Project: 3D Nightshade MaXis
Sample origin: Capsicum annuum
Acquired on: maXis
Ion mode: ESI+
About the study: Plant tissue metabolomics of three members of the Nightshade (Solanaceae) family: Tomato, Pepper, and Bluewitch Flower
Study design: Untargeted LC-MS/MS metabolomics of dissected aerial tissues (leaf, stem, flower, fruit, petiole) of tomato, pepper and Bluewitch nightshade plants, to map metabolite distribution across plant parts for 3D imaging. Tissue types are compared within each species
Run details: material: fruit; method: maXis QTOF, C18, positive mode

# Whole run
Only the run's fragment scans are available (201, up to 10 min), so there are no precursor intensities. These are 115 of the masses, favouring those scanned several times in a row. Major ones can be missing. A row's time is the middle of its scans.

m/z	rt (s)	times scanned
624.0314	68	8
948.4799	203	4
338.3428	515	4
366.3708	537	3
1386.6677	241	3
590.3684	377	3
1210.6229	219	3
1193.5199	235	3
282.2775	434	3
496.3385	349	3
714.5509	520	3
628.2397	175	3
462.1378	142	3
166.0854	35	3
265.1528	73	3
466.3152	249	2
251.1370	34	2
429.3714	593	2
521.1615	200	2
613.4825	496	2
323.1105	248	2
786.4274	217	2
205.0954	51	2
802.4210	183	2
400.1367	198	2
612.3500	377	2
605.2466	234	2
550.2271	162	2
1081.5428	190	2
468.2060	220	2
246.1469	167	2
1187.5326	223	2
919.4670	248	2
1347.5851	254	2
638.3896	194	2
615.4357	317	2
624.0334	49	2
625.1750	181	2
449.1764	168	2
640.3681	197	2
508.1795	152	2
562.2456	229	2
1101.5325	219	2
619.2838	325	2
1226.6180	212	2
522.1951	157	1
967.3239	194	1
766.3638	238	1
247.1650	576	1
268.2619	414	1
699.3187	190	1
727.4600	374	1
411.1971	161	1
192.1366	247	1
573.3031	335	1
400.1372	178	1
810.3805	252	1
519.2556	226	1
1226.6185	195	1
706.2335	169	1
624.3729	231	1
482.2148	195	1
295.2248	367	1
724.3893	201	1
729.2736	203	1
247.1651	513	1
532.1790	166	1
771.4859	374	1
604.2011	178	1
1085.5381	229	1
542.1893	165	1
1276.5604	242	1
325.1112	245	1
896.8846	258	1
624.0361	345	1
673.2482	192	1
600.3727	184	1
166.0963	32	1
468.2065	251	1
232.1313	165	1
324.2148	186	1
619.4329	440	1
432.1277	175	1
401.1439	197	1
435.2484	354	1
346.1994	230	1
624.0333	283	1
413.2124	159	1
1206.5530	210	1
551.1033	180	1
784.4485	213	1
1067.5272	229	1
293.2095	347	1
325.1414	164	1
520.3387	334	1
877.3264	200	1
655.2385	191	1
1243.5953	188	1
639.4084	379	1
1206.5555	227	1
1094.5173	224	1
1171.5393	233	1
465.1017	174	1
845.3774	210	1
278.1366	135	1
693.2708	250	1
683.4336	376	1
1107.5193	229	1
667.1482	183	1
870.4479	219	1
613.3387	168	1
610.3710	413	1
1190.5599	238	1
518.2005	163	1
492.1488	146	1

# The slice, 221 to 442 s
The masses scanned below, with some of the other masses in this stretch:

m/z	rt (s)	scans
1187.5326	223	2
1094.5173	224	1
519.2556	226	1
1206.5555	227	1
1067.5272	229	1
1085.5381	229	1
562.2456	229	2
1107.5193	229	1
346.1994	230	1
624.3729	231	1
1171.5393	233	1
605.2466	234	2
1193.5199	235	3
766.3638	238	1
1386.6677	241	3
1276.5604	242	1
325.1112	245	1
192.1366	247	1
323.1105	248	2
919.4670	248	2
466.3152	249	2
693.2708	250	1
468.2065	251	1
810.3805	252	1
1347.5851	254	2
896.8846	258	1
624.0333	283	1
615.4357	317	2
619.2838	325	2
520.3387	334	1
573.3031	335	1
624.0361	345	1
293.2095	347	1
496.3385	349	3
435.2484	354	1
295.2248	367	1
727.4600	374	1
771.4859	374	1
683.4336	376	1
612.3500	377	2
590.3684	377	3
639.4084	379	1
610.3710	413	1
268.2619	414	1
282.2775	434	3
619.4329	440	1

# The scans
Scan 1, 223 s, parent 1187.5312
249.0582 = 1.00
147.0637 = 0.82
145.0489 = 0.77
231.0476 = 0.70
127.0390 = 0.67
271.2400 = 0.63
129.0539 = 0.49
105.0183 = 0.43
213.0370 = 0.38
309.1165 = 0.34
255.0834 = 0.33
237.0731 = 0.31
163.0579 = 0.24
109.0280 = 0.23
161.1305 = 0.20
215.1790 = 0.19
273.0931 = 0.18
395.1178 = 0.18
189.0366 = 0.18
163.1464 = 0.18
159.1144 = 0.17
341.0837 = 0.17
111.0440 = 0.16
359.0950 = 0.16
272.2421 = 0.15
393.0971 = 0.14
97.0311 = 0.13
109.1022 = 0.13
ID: By mass alone: 105.0183 C3H5O4+. Formula: undetermined. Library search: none.

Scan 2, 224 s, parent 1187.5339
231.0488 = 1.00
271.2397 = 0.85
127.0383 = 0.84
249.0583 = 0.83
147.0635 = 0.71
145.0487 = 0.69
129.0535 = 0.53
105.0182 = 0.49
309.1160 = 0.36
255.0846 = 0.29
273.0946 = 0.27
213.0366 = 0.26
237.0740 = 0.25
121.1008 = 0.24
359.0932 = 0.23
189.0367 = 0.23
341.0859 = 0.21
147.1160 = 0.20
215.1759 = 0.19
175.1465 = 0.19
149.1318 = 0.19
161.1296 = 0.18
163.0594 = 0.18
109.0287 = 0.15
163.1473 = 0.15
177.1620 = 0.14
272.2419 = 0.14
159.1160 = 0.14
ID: By mass alone: 163.1473 C12H19+, 159.1160 C12H15+, 149.1318 C11H17+, 147.1160 C11H15+, 121.1008 C9H13+, 109.0287 C6H5O2+, 105.0182 C3H5O4+. Formula: undetermined. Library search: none.

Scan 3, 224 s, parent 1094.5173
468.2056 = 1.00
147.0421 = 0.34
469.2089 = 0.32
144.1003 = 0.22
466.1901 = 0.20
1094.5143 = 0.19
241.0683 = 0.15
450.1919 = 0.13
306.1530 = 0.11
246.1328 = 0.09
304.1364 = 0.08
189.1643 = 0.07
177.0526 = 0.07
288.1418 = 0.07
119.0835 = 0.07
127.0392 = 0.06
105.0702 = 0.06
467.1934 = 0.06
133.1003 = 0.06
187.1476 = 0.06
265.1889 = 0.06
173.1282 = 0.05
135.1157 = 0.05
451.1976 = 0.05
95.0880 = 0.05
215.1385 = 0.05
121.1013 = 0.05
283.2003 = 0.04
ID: By mass alone: 133.1003 C10H13+, 105.0702 C8H9+. Formula: undetermined. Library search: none.

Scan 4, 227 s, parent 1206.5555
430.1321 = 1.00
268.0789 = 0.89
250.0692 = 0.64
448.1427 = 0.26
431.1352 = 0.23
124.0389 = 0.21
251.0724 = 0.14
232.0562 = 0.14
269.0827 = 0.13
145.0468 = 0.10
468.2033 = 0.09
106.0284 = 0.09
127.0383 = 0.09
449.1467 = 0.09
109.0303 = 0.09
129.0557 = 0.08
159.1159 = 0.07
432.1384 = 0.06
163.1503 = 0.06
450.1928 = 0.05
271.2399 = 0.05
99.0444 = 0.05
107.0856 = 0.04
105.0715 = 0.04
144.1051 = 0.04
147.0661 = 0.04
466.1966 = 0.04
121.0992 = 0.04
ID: By mass alone: 159.1159 C12H15+, 99.0444 C5H7O2+. Formula: undetermined. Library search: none.

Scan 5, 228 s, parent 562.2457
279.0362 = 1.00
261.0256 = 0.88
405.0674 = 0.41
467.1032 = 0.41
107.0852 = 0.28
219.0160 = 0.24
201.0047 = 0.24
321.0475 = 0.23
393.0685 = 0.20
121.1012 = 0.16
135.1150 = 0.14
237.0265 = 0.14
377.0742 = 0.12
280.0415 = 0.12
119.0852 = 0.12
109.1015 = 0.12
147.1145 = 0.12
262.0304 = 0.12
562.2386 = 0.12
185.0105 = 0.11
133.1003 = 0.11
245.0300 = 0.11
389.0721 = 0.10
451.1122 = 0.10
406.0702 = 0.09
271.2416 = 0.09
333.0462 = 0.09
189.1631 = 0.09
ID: By mass alone: 133.1003 C10H13+, 121.1012 C9H13+, 119.0852 C9H11+, 109.1015 C8H13+, 107.0852 C8H11+. Formula: undetermined. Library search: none.

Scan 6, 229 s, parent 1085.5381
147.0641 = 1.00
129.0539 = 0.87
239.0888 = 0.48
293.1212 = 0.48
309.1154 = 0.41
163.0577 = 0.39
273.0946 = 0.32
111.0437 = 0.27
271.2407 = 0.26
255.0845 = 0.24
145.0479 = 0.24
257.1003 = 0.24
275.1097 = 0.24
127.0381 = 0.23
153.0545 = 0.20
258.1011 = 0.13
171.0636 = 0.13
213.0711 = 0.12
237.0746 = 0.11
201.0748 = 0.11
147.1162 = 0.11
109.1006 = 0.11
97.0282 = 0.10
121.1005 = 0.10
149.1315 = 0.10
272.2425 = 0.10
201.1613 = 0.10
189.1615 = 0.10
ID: [M+H]+ of C50H84O25. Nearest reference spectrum Capsianoside ii, C=CC(C)(CCC=C(C)CCC=C(C)CCC=C(C)COC1OC(C)C(O)C(OC2OC(COC3OC(C)C(O)C(O)C3O)C(O)C(O)C2O)C1O)OC1OC(CO)C(O)C(O)C1OC1OC(CO)C(O)C(O)C1O; the fit is partial, so an isomer is as likely. Class: Prenol lipids.
Annotated peaks: 309.1154: C12H21O9+; 293.1212: C12H21O8+; 275.1097: C12H19O7+; 273.0946: C12H17O7+; 271.2407: C20H31+; 257.1003: C12H17O6+; 255.0845: C12H15O6+; 239.0888: C12H15O5+; 237.0746: C12H13O5+; 201.0748: C9H13O5+; 189.1615: C14H21+; 171.0636: C8H11O4+; 153.0545: C8H9O3+; 149.1315: C11H17+; 147.0641: C6H11O4+; 145.0479: C6H9O4+; 129.0539: C6H9O3+; 127.0381: C6H7O3+; 121.1005: C9H13+; 111.0437: C6H7O2+; 109.1006: C8H13+; 97.0282: C5H5O2+

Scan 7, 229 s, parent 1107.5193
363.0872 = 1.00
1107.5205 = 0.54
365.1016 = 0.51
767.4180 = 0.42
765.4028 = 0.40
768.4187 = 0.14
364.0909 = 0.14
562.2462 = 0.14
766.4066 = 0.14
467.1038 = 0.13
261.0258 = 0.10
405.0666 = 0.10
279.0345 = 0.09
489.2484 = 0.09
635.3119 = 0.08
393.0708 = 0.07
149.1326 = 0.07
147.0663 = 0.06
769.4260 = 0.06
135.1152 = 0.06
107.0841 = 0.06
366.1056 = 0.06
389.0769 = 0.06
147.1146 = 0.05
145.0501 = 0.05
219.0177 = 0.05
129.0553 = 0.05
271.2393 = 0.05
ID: Elutes with scan 6, and the two masses fit one molecule, C50H84O25, as [M+H]+ there and [M+Na]+ here. [M+Na]+ of C50H84O25; a weak lead is Capsianoside ii, C=CC(C)(CCC=C(C)CCC=C(C)CCC=C(C)COC1OC(C)C(O)C(OC2OC(COC3OC(C)C(O)C(O)C3O)C(O)C(O)C2O)C1O)OC1OC(CO)C(O)C(O)C1OC1OC(CO)C(O)C(O)C1O or something close to it. (p = 0.57). Likely class: Prenol lipids.
Annotated peaks: 1107.5205: C50H84NaO25+ (precursor); 769.4260: C38H66NaO14+; 635.3119: C26H51O17+; 279.0345: C9H11O10+; 149.1326: C11H17+; 145.0501: C6H9O4+; 135.1152: C10H15+; 107.0841: C8H11+

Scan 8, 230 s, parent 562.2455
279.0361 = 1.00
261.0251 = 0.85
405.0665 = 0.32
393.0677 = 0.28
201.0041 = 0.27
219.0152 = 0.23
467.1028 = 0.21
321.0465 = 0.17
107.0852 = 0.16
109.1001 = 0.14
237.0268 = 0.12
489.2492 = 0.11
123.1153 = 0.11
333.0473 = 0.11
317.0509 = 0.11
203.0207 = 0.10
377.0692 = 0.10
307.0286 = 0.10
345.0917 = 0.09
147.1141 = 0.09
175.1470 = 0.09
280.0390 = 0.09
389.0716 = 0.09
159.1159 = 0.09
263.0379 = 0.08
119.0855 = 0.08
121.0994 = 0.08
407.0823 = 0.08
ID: By mass alone: 159.1159 C12H15+, 119.0855 C9H11+, 107.0852 C8H11+. Formula: undetermined. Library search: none.

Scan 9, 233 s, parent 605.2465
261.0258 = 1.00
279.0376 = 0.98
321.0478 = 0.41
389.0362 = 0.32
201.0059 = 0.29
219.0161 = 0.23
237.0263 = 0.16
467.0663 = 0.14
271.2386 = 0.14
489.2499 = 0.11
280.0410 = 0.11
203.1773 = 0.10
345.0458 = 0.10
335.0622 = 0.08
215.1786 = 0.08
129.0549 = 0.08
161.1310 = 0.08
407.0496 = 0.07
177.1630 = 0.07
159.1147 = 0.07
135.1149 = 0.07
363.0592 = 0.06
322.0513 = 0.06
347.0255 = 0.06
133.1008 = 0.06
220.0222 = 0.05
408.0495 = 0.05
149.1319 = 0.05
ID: By mass alone: 149.1319 C11H17+, 133.1008 C10H13+. Formula: undetermined. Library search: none.

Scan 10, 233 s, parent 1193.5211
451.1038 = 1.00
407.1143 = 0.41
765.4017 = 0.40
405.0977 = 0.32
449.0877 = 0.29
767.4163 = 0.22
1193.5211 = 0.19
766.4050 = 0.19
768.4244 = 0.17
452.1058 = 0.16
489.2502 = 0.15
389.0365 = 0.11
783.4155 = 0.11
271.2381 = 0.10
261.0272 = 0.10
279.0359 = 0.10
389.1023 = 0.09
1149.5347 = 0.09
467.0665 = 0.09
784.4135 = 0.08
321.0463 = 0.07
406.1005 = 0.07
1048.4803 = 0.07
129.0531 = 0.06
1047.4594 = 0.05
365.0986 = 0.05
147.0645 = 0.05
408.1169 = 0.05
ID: Likely formula C53H86O28 ([M+Na]+, ion C53H86NaO28+). (p = 0.77). Likely class: Prenol lipids. This ion alone may not settle the call.
Annotated peaks: 1193.5211: C53H86NaO28+ (precursor); 147.0645: C6H11O4+; 129.0531: C6H9O3+

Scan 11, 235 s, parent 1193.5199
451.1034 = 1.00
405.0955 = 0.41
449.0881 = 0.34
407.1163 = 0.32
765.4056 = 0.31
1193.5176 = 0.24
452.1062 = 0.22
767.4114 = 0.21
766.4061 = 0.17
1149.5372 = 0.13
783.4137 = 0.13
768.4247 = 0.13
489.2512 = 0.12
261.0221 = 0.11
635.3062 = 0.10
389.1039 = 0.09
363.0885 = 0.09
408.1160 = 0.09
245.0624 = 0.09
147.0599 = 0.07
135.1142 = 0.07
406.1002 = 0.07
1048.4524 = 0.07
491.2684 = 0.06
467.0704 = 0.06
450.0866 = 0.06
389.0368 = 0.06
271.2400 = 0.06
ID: Likely formula C53H86O28 ([M+Na]+, ion C53H86NaO28+). (p = 0.76) Likely class: Prenol lipids. This ion alone may not settle the call.

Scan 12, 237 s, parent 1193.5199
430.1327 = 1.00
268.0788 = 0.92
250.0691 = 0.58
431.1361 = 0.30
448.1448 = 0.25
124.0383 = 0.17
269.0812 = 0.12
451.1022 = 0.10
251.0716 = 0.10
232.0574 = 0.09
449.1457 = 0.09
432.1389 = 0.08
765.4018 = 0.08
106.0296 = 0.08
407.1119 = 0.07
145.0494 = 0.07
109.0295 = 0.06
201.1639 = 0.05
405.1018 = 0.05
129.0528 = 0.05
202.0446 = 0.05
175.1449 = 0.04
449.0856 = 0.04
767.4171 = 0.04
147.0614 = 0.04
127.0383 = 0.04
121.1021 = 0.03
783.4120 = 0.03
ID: Likely formula C53H86O28 ([M+Na]+, ion C53H86NaO28+). (p = 0.77). Likely class: Prenol lipids. This ion alone may not settle the call.
Annotated peaks: 405.1018: C16H21O12+; 201.1639: C15H21+; 145.0494: C6H9O4+

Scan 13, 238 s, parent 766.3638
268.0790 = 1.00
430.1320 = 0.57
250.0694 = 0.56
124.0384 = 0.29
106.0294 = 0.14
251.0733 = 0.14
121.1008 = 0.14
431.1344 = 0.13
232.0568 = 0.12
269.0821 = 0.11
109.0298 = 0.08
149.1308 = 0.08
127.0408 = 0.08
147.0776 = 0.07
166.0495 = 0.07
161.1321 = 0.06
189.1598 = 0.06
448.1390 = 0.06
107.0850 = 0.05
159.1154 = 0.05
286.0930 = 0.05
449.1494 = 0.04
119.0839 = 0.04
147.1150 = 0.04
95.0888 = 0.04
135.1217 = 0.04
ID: By mass alone: 161.1321 C12H17+, 121.1008 C9H13+, 107.0850 C8H11+. Formula: undetermined. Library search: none.

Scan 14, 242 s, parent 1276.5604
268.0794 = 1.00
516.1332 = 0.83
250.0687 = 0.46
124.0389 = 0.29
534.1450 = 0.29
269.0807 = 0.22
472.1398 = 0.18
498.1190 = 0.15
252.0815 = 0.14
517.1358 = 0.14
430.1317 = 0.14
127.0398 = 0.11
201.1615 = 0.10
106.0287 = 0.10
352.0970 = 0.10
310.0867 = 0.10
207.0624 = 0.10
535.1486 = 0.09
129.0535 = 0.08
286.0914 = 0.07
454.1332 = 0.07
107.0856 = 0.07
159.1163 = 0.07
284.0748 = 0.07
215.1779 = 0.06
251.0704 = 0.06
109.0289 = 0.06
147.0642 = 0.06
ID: By mass alone: 159.1163 C12H15+, 109.0289 C6H5O2+, 107.0856 C8H11+. Formula: undetermined. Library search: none.

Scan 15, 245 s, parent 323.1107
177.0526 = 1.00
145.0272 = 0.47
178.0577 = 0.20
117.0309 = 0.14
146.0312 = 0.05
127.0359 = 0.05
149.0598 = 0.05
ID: [M+H-H2O]+ of C16H20O8; a weak lead is COc1cc(C=CC(=O)OC2C(C)OC(O)C(O)C2O)ccc1O or something close to it. (p = 0.50). Likely class: Cinnamic acids and derivatives. A better scan would help confirm this.
Possible structures for C16H20O8 [M+H-H2O]+ (probability): COc1cc(C=CC(=O)OC2C(C)OC(O)C(O)C2O)ccc1O (0.33); COc1cc(C=CC(=O)OC2C(O)C(C)OC(O)C2O)ccc1O (0.05); COc1cc(C=CC(=O)OC2C(O)OC(C)C(O)C2O)ccc1O (0.05); something else (0.57)
Annotated peaks: 177.0526: C10H9O3+; 149.0598: C9H9O2+; 145.0272: C9H5O2+

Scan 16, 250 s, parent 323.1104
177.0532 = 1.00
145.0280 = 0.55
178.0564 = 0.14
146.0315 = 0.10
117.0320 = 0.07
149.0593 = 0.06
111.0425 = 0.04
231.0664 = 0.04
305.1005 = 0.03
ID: [M+H-H2O]+ of C16H20O8; a weak lead is COc1cc(C=CC(=O)OC2C(C)OC(O)C(O)C2O)ccc1O or something close to it. (p = 0.50). Likely class: Cinnamic acids and derivatives. A better scan would help confirm this.
Possible structures for C16H20O8 [M+H-H2O]+ (probability): COc1cc(C=CC(=O)OC2C(C)OC(O)C(O)C2O)ccc1O (0.33); COc1cc(C=CC(=O)OC2C(O)C(C)OC(O)C2O)ccc1O (0.05); COc1cc(C=CC(=O)OC2C(O)OC(C)C(O)C2O)ccc1O (0.05); something else (0.57)
Annotated peaks: 177.0532: C10H9O3+; 149.0593: C9H9O2+; 145.0280: C9H5O2+; 117.0320: C8H5O+; 111.0425: C6H7O2+

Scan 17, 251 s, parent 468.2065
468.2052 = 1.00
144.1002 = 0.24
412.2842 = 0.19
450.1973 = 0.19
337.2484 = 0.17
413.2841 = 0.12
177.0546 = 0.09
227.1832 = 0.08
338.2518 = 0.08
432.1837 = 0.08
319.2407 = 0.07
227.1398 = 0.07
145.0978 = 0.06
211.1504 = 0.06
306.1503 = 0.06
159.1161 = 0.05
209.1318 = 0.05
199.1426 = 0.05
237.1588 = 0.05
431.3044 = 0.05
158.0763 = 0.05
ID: Neutral losses: 2 H2O to 432.1837, C6H10O5 to 306.1503, C12H20O10 to 144.1002. By mass alone: 159.1161 C12H15+. Formula: undetermined. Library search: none.

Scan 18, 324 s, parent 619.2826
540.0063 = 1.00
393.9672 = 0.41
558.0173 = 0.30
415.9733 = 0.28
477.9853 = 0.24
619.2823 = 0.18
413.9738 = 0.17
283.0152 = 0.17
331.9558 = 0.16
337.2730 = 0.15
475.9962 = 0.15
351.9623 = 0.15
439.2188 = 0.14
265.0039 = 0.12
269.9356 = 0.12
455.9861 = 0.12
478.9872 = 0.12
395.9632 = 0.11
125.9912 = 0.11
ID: Ion formula C27H49NaO12P+; adduct and structure open. A better scan would help confirm this. Much of the strong signal is not assigned to this ion.

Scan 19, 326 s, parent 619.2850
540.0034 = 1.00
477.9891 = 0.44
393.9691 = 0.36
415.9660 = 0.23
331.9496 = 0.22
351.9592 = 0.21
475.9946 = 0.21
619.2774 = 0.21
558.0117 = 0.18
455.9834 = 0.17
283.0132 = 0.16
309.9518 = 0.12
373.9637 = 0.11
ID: Ion formula C27H49NaO12P+; adduct and structure open. A better scan would help confirm this. Much of the strong signal is not assigned to this ion.

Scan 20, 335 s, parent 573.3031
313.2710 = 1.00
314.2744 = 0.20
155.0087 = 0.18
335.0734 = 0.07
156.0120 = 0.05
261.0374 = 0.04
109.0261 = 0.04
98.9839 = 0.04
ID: Probably LPI 16:0, C25H49O12P, as [M+H]+. (p = 0.89).
Annotated peaks: 335.0734: C9H20O11P+; 313.2710: C19H37O3+; 155.0087: C3H8O5P+

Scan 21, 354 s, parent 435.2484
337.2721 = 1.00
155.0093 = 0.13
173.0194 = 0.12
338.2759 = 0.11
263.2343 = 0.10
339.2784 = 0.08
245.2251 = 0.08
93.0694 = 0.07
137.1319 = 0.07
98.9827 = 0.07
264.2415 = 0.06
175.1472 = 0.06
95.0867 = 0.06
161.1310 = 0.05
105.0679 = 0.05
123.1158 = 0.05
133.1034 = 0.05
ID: A weak lead: LPA 18:2, C21H39O7P, [M+H]+. (p = 0.57).
Annotated peaks: 337.2721: C21H37O3+; 263.2343: C18H31O+; 245.2251: C18H29+; 175.1472: C13H19+; 173.0194: C3H10O6P+; 161.1310: C12H17+; 155.0093: C3H8O5P+; 137.1319: C10H17+; 123.1158: C9H15+; 98.9827: H4O4P+; 93.0694: C7H9+

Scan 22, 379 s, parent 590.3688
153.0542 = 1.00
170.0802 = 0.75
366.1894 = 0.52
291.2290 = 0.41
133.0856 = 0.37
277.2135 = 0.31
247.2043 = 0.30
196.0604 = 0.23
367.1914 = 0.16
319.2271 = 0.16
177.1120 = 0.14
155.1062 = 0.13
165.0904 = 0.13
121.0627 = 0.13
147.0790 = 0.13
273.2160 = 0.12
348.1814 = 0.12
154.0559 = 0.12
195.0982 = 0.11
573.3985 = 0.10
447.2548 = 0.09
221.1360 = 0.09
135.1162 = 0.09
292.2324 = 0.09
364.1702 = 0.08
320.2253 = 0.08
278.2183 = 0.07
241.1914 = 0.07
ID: By mass alone: 135.1162 C10H15+. Formula: undetermined. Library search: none.

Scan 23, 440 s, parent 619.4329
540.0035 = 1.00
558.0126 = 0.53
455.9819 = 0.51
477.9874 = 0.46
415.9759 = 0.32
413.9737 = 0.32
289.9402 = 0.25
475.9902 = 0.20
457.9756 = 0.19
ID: Ion formula C40H59O5+; adduct and structure open. A better scan would help confirm this. Much of the strong signal is not assigned to this ion.

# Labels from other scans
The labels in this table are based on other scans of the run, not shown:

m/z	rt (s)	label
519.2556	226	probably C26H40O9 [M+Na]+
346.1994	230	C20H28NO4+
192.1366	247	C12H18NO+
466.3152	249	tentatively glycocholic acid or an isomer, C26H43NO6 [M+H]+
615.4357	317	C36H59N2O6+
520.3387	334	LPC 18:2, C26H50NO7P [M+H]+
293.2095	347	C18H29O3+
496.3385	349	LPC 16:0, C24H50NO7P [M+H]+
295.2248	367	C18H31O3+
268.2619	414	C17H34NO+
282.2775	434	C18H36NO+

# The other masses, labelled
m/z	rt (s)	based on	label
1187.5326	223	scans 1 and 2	no label
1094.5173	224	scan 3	no label
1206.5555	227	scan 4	no label
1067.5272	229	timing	probably [M+H-H2O]+ of the molecule that gives 1085.5381 (tentatively Capsianoside ii or an isomer)
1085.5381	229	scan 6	tentatively Capsianoside ii or an isomer, C50H84O25 [M+H]+
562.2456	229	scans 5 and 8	no label
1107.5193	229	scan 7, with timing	probably [M+Na]+ of the molecule that gives 1085.5381 (tentatively Capsianoside ii or an isomer)
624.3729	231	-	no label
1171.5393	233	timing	probably [M+H]+ of the molecule that gives 1193.5199 (C53H86O28)
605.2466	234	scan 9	no label
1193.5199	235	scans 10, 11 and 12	probably C53H86O28 [M+Na]+
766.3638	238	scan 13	no label
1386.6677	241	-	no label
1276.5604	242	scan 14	no label
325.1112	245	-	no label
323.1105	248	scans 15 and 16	tentatively COc1cc(C=CC(=O)OC2C(C)OC(O)C(O)C2O)ccc1O or an isomer, C16H20O8 [M+H-H2O]+
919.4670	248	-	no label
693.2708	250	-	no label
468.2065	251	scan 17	no label
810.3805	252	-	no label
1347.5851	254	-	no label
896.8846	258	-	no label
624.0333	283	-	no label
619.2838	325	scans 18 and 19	probably C27H49NaO12P+ (the spectrum may be mixed)
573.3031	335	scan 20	likely LPI 16:0, C25H49O12P [M+H]+
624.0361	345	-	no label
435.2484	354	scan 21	tentatively LPA 18:2, C21H39O7P [M+H]+
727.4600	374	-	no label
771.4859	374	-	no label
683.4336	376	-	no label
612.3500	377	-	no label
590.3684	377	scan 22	no label
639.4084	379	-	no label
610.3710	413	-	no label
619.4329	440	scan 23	probably C40H59O5+ (the spectrum may be mixed)

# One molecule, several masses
- At 229 s, 3 masses probably come from one molecule, tentatively Capsianoside ii or an isomer (C50H84O25): 1085.5381 [M+H]+, 1107.5193 [M+Na]+ and 1067.5272 [M+H-H2O]+.
- At 235 s, 2 masses probably come from one molecule, C53H86O28: 1193.5199 [M+Na]+ and 1171.5393 [M+H]+.